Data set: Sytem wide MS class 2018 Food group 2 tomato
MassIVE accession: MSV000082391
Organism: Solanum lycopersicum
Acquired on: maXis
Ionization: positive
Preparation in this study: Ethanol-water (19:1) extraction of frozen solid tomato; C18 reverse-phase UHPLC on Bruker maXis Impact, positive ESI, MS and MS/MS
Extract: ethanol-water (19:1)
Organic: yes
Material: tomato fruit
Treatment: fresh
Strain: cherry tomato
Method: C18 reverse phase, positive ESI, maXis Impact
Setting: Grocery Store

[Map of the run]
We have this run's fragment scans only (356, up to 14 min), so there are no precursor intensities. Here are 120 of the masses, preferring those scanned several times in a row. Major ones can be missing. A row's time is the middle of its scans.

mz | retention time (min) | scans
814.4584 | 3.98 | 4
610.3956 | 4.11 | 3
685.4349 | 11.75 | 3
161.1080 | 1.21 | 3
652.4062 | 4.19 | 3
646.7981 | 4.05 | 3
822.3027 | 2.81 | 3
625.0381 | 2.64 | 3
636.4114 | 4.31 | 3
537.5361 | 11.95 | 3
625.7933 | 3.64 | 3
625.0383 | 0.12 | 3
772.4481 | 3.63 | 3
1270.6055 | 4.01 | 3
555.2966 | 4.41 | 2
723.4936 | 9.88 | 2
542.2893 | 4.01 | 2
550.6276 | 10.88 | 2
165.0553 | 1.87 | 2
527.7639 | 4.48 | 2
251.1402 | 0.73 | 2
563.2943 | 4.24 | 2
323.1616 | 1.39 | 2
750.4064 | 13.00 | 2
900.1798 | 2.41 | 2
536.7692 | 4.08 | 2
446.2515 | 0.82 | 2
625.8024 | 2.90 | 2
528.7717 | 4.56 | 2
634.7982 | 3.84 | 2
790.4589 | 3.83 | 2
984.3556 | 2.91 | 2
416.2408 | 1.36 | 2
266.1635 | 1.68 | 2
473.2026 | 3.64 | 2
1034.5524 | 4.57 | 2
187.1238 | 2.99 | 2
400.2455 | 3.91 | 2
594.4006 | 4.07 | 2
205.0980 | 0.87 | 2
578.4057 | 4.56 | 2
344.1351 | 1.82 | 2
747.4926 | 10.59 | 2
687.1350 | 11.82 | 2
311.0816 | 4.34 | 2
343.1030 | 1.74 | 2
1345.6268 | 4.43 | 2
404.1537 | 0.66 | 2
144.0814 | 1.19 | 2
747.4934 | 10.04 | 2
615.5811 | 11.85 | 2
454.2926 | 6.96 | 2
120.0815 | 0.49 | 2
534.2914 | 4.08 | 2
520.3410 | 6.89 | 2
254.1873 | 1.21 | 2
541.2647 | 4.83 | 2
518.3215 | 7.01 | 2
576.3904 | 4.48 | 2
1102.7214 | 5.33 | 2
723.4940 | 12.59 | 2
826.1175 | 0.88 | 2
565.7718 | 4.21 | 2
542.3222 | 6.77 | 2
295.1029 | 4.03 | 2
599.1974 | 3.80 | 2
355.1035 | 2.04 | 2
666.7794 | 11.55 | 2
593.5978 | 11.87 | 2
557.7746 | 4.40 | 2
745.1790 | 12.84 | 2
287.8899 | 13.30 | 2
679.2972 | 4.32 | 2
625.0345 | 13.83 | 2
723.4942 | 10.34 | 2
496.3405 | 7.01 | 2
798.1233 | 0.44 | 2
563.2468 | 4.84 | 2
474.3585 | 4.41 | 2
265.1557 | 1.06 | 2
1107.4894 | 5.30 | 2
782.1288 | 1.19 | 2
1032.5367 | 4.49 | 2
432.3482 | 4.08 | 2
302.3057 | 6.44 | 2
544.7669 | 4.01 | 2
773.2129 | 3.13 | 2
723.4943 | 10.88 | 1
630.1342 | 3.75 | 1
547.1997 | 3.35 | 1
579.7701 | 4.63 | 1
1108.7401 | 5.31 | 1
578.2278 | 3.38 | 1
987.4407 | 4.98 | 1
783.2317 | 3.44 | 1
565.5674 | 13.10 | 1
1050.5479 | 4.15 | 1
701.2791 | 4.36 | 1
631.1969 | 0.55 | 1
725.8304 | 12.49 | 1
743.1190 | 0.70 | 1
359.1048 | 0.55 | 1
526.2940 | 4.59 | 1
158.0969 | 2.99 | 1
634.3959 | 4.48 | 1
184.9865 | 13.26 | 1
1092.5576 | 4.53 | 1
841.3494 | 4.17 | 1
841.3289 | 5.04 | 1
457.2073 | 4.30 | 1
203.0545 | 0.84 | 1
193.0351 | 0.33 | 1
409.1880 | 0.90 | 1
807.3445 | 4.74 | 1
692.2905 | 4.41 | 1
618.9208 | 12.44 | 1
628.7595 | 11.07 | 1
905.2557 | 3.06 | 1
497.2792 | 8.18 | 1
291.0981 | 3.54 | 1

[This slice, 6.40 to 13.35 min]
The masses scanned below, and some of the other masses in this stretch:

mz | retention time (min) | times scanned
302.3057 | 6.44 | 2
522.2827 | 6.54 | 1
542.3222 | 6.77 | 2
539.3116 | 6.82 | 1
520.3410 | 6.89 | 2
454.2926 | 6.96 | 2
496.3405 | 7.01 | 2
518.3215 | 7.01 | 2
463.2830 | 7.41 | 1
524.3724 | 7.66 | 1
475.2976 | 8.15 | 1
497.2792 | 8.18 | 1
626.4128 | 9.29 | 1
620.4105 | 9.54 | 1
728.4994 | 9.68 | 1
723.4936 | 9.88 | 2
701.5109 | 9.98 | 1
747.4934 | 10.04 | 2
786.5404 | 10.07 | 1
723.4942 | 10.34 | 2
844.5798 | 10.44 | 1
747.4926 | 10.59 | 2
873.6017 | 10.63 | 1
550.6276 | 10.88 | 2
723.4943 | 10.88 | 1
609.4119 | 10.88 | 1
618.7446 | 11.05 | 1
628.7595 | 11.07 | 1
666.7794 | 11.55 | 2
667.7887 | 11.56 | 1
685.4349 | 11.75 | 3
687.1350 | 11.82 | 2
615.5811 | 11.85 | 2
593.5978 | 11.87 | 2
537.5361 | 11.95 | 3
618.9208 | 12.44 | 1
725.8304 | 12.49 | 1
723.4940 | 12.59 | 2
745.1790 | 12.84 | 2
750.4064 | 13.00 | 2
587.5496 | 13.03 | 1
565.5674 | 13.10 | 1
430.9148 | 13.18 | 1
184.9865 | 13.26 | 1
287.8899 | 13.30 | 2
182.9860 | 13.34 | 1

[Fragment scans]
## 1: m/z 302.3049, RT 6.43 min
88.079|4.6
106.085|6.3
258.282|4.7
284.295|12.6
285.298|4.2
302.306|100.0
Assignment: The ion is C18H40NO2+.
Possible structures (probability):
- stearic acid, CCCCCCCCCCCCCCCCCC(=O)O as [M+NH4]+: 27%
- 2,2'-(Tetradecylimino)diethanol, CCCCCCCCCCCCCCN(CCO)CCO as [M+H]+: 4%
- other: 69%
Peak formulas, by exact mass:
- m/z 258.282 C16H36NO+ (C2H4O lost)
- m/z 284.295 C18H38NO+ (H2O lost)
- m/z 302.306 C18H40NO2+ (precursor)

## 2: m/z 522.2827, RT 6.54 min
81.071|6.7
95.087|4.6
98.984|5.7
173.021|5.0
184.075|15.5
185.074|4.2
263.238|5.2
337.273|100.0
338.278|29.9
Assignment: A weak lead: LPS 18:2, C24H44NO9P, [M+H]+.
Peak formulas, by exact mass:
- m/z 81.071 C6H9+
- m/z 98.984 H4O4P+
- m/z 184.075 C5H15NO4P+
- m/z 263.238 C18H31O+
- m/z 337.273 C21H37O3+

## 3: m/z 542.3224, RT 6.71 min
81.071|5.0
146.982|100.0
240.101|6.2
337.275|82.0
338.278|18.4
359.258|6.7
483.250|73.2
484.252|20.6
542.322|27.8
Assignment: C26H50NNaO7P+; most likely C26H50NO7P as [M+Na]+. No structure assigned. Class: Glycerophospholipids.
Peak formulas, by exact mass:
- m/z 81.071 C6H9+
- m/z 146.982 C2H5NaO4P+
- m/z 483.250 C23H41NaO7P+ (C3H9N lost)
- m/z 542.322 C26H50NNaO7P+ (precursor)

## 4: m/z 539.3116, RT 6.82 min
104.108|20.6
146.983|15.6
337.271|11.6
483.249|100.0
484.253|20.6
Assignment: Losses from the precursor: C4H8 to 483.249. Small ions: 104.108 C5H14NO+. Possible markers: 104.108 (choline).

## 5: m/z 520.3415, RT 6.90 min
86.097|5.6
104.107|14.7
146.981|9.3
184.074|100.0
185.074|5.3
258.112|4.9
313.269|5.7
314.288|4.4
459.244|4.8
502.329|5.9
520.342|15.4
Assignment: C26H51NO7P+; most likely C26H50NO7P as [M+H]+. No structure assigned. Class: Glycerophospholipids.
Peak formulas, by exact mass:
- m/z 86.097 C5H12N+
- m/z 104.107 C5H14NO+
- m/z 184.074 C5H15NO4P+
- m/z 258.112 C8H21NO6P+
- m/z 502.329 C26H49NO6P+ (H2O lost)
- m/z 520.342 C26H51NO7P+ (precursor)

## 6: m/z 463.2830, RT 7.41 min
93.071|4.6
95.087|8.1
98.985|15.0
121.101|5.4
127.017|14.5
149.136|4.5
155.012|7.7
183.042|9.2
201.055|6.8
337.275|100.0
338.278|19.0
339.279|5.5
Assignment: [M+H]+ of C23H43O7P; a weak lead is CCCCCC=CCC=CCCCCCCCC(=O)OCC(O)COP(=O)(O)OCC or something close to it. Class: Glycerophospholipids.
Possible structures for C23H43O7P [M+H]+ (probability):
- CCCCCC=CCC=CCCCCCCCC(=O)OCC(O)COP(=O)(O)OCC: 41%
- CCCCCC=CCC=CCCCCCCCC(=O)OC(CO)COP(=O)(O)OCC (in silico): 5%
- other: 54%
Peak formulas, by exact mass:
- m/z 93.071 C7H9+
- m/z 98.985 H4O4P+
- m/z 155.012 C3H8O5P+
- m/z 183.042 C5H12O5P+
- m/z 201.055 C12H9O3+
- m/z 337.275 C21H37O3+

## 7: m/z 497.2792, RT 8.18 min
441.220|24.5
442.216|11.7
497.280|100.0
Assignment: C28H43NaO4P+; most likely C28H43O4P as [M+Na]+. No structure assigned. Class: Organic phosphoric acids and derivatives. Another ion of the same compound would help confirm this.
Peak formulas, by exact mass:
- m/z 441.220 C24H35NaO4P+ (C4H8 lost)
- m/z 497.280 C28H43NaO4P+ (precursor)

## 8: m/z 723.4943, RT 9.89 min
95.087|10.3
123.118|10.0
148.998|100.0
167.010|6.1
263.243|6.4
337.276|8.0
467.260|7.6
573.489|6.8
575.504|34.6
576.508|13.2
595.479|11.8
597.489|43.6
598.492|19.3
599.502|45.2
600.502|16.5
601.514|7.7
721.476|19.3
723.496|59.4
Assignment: [M+Na]+ of C39H73O8P; a weak lead is CCCCCC=CCC=CCCCCCCCC(=O)OCC(COP(=O)(O)OCC)OC(=O)CCCCCCCCCCCCCCC or something close to it. Class: Glycerophospholipids.
Peak formulas, by exact mass:
- m/z 95.087 C7H11+
- m/z 123.118 C9H15+
- m/z 148.998 C2H7NaO4P+
- m/z 337.276 C21H37O3+
- m/z 599.502 C37H68NaO4+
- m/z 723.496 C39H73NaO8P+ (precursor)

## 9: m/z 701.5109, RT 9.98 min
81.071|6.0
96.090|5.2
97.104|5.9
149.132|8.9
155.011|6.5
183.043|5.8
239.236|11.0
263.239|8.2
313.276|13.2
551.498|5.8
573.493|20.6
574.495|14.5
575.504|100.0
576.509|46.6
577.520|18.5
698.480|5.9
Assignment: C39H74O8P+; most likely C39H73O8P as [M+H]+. No structure assigned.
Peak formulas, by exact mass:
- m/z 81.071 C6H9+
- m/z 149.132 C11H17+
- m/z 155.011 C3H8O5P+
- m/z 183.043 C5H12O5P+
- m/z 263.239 C18H31O+
- m/z 313.276 C19H37O3+
- m/z 573.493 C37H65O4+
- m/z 574.495 C37H66O4+•
- m/z 575.504 C37H67O4+
- m/z 577.520 C37H69O4+

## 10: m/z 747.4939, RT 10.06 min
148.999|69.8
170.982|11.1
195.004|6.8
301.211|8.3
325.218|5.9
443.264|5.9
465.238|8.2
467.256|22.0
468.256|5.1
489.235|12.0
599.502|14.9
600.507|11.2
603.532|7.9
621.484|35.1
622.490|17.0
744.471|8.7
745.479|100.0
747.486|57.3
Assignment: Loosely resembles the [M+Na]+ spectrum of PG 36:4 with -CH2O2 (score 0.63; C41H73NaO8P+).

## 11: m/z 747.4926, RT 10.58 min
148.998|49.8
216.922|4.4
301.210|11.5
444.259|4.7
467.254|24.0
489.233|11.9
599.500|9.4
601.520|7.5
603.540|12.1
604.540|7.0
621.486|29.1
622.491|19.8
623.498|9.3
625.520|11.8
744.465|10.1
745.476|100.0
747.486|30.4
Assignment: The ion is C41H73NaO8P+.
Peak formulas, by exact mass:
- m/z 148.998 C2H7NaO4P+
- m/z 467.254 C23H41NaO6P+
- m/z 603.540 C39H71O4+
- m/z 625.520 C39H70NaO4+

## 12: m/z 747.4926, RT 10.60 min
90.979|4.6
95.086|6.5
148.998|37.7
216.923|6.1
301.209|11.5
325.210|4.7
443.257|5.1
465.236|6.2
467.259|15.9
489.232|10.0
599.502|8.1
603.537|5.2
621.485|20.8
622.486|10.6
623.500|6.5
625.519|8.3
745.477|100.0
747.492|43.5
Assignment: The ion is C41H73NaO8P+.

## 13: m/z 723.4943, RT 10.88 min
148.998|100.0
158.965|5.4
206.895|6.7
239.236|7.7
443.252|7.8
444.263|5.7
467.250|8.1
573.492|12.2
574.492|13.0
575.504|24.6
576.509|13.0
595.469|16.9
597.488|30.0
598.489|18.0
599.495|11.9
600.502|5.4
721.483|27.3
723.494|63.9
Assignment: [M+Na]+ of C39H73O8P; a weak lead is CCCCCC=CCC=CCCCCCCCC(=O)OCC(COP(=O)(O)OCC)OC(=O)CCCCCCCCCCCCCCC or something close to it. Class: Glycerophospholipids.
Peak formulas, by exact mass:
- m/z 148.998 C2H7NaO4P+
- m/z 573.492 C37H65O4+
- m/z 723.494 C39H73NaO8P+ (precursor)

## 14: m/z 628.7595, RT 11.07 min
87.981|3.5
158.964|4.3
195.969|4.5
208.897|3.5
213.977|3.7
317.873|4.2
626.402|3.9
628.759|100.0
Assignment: Reads as inorganic or metal-containing ion.

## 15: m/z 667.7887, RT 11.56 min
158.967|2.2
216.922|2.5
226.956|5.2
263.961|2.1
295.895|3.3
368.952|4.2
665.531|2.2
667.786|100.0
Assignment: Reads as inorganic or metal-containing ion.

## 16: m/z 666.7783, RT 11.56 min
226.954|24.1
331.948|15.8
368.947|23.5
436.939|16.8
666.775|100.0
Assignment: Reads as inorganic or metal-containing ion.

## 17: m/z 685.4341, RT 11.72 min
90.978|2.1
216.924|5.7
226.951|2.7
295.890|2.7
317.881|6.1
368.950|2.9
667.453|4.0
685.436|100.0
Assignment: Tentative composition C42H63NaO4P+. Another ion of the same compound would help confirm this.

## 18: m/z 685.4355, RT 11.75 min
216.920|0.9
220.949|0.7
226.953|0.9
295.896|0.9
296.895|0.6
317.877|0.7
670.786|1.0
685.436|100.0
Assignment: The ion is C42H63NaO4P+. Another ion of the same compound would help confirm this.

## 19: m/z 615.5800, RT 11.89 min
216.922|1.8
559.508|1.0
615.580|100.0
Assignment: Reads as inorganic or metal-containing ion. A better scan would help confirm this.

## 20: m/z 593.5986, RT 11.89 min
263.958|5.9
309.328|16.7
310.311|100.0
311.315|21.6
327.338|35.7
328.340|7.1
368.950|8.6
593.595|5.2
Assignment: [M+H]+ of C38H76N2O2; probably CCCCCCCCCCCCCCCCCC(=O)NCCNC(=O)CCCCCCCCCCCCCCCCC or a near isomer. Class: Fatty Acyls.
Peak formulas, by exact mass:
- m/z 309.328 C20H41N2+
- m/z 310.311 C20H40NO+
- m/z 327.338 C20H43N2O+
- m/z 593.595 C38H77N2O2+ (precursor)

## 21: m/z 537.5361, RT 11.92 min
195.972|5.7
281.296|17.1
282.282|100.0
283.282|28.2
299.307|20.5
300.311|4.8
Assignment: [M+H]+ of C34H68N2O2; a weak lead is N-[2-(hexadecanoylamino)ethyl]hexadecanamide, CCCCCCCCCCCCCCCC(=O)NCCNC(=O)CCCCCCCCCCCCCCC or something close to it. Class: Fatty Acyls.
Peak formulas, by exact mass:
- m/z 281.296 C18H37N2+
- m/z 282.282 C18H36NO+
- m/z 299.307 C18H39N2O+

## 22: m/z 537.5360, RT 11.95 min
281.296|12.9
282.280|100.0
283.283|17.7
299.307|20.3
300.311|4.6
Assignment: [M+H]+ of C34H68N2O2; a weak lead is N-[2-(hexadecanoylamino)ethyl]hexadecanamide, CCCCCCCCCCCCCCCC(=O)NCCNC(=O)CCCCCCCCCCCCCCC or something close to it. Class: Fatty Acyls.
Peak formulas, by exact mass:
- m/z 281.296 C18H37N2+
- m/z 282.280 C18H36NO+
- m/z 299.307 C18H39N2O+

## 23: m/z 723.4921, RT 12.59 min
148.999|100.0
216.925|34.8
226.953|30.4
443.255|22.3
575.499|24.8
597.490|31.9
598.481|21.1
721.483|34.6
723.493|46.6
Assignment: C39H73NaO8P+; most likely C39H73O8P as [M+Na]+. No structure assigned. Class: Glycerophospholipids.
Possible structures for C39H73O8P [M+Na]+ (probability):
- 1-palmitoyl-2-linoleoyl-glycero-3-phosphoethanol, CCCCCC=CCC=CCCCCCCCC(=O)OC(COC(=O)CCCCCCCCCCCCCCC)COP(=O)(O)OCC: 18%
- CCCCCC=CCC=CCCCCCCCC(=O)OCC(COP(=O)(O)OCC)OC(=O)CCCCCCCCCCCCCCC: 9%
- CCCCCC=CCC=CCCCCCCCC(=O)OC(COC(=O)C(C)CCCCCCCCCCCCC)COP(=O)(O)OCC: 9%
- CCCCCCC=CCC=CCCCCCCCCCC(=O)OC(COC(=O)CCCCCCCCCCCC)COP(=O)(O)OCC: 4%
- CCCCC=CCCCCCCCC(=O)OCC(COP(=O)(O)OCC)OC(=O)CCCCCCCCCC=CCCCCCCCC: 4%
- other: 56%
Peak formulas, by exact mass:
- m/z 148.999 C2H7NaO4P+
- m/z 723.493 C39H73NaO8P+ (precursor)

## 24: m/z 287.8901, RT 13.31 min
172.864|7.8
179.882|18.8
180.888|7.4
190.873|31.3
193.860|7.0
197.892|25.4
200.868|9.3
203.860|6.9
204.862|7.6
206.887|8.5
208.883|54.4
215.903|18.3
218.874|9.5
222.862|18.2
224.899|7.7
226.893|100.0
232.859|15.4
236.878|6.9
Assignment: Reads as inorganic or metal-containing ion.

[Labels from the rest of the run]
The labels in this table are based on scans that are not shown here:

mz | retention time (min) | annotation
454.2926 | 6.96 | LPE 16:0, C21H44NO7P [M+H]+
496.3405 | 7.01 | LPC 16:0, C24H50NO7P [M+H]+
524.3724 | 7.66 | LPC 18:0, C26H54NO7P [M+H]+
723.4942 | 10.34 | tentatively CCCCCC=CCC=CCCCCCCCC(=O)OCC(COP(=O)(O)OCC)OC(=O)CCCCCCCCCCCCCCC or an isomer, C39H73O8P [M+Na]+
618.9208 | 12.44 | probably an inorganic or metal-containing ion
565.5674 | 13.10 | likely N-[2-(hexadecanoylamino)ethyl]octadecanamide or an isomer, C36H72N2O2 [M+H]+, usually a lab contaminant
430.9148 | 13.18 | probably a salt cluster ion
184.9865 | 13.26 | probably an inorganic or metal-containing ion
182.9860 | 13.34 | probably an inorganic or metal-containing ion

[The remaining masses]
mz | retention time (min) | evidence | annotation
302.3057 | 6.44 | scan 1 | C18H40NO2+
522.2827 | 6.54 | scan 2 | tentatively LPS 18:2, C24H44NO9P [M+H]+
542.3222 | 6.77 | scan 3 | probably C26H50NO7P [M+Na]+
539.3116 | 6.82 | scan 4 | unknown
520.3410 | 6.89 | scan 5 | probably C26H50NO7P [M+H]+
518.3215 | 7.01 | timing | probably [M+Na]+ of the molecule that gives 496.3405 (LPC 16:0)
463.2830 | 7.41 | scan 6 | tentatively CCCCCC=CCC=CCCCCCCCC(=O)OCC(O)COP(=O)(O)OCC or an isomer, C23H43O7P [M+H]+
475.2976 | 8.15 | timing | probably [M+H]+ of the molecule that gives 497.2792 (C28H43O4P)
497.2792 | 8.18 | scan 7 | probably C28H43O4P [M+Na]+
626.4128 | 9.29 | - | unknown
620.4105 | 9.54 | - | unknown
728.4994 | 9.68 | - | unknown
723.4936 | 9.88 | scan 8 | tentatively CCCCCC=CCC=CCCCCCCCC(=O)OCC(COP(=O)(O)OCC)OC(=O)CCCCCCCCCCCCCCC or an isomer, C39H73O8P [M+Na]+
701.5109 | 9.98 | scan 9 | probably C39H73O8P [M+H]+
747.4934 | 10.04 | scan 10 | unknown
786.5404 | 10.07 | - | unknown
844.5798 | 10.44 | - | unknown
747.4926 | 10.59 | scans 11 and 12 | C41H73NaO8P+
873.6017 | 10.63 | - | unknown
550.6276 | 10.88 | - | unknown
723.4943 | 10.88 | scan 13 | tentatively CCCCCC=CCC=CCCCCCCCC(=O)OCC(COP(=O)(O)OCC)OC(=O)CCCCCCCCCCCCCCC or an isomer, C39H73O8P [M+Na]+
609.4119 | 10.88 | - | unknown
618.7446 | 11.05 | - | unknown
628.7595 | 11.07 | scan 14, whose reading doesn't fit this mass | unknown
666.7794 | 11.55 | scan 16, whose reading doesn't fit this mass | unknown
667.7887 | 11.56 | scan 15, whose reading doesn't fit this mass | unknown
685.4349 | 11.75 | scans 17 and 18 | tentatively C42H63NaO4P+
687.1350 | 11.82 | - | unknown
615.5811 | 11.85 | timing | probably [M+Na]+ of the molecule that gives 593.5978 (C38H76N2O2), usually a lab contaminant
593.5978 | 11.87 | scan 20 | likely CCCCCCCCCCCCCCCCCC(=O)NCCNC(=O)CCCCCCCCCCCCCCCCC or an isomer, C38H76N2O2 [M+H]+, usually a lab contaminant
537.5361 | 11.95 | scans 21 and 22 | tentatively N-[2-(hexadecanoylamino)ethyl]hexadecanamide or an isomer, C34H68N2O2 [M+H]+, usually a lab contaminant
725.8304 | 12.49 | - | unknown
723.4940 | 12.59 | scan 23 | probably C39H73O8P [M+Na]+
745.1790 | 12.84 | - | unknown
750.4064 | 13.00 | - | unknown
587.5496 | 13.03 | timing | probably [M+Na]+ of the molecule that gives 565.5674 (likely N-[2-(hexadecanoylamino)ethyl]octadecanamide or an isomer), usually a lab contaminant
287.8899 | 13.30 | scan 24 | probably an inorganic or metal-containing ion

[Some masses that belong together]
- At 7.01 min, 2 masses probably come from one molecule, LPC 16:0 (C24H50NO7P): 496.3405 [M+H]+ and 518.3215 [M+Na]+.
- At 8.18 min, 2 masses probably come from one molecule, C28H43O4P: 497.2792 [M+Na]+ and 475.2976 [M+H]+.
- At 11.87 min, 2 masses probably come from one molecule, likely CCCCCCCCCCCCCCCCCC(=O)NCCNC(=O)CCCCCCCCCCCCCCCCC or an isomer (C38H76N2O2), usually a lab contaminant: 593.5978 [M+H]+ and 615.5811 [M+Na]+.
- At 13.10 min, 2 masses probably come from one molecule, likely N-[2-(hexadecanoylamino)ethyl]octadecanamide or an isomer (C36H72N2O2), usually a lab contaminant: 565.5674 [M+H]+ and 587.5496 [M+Na]+.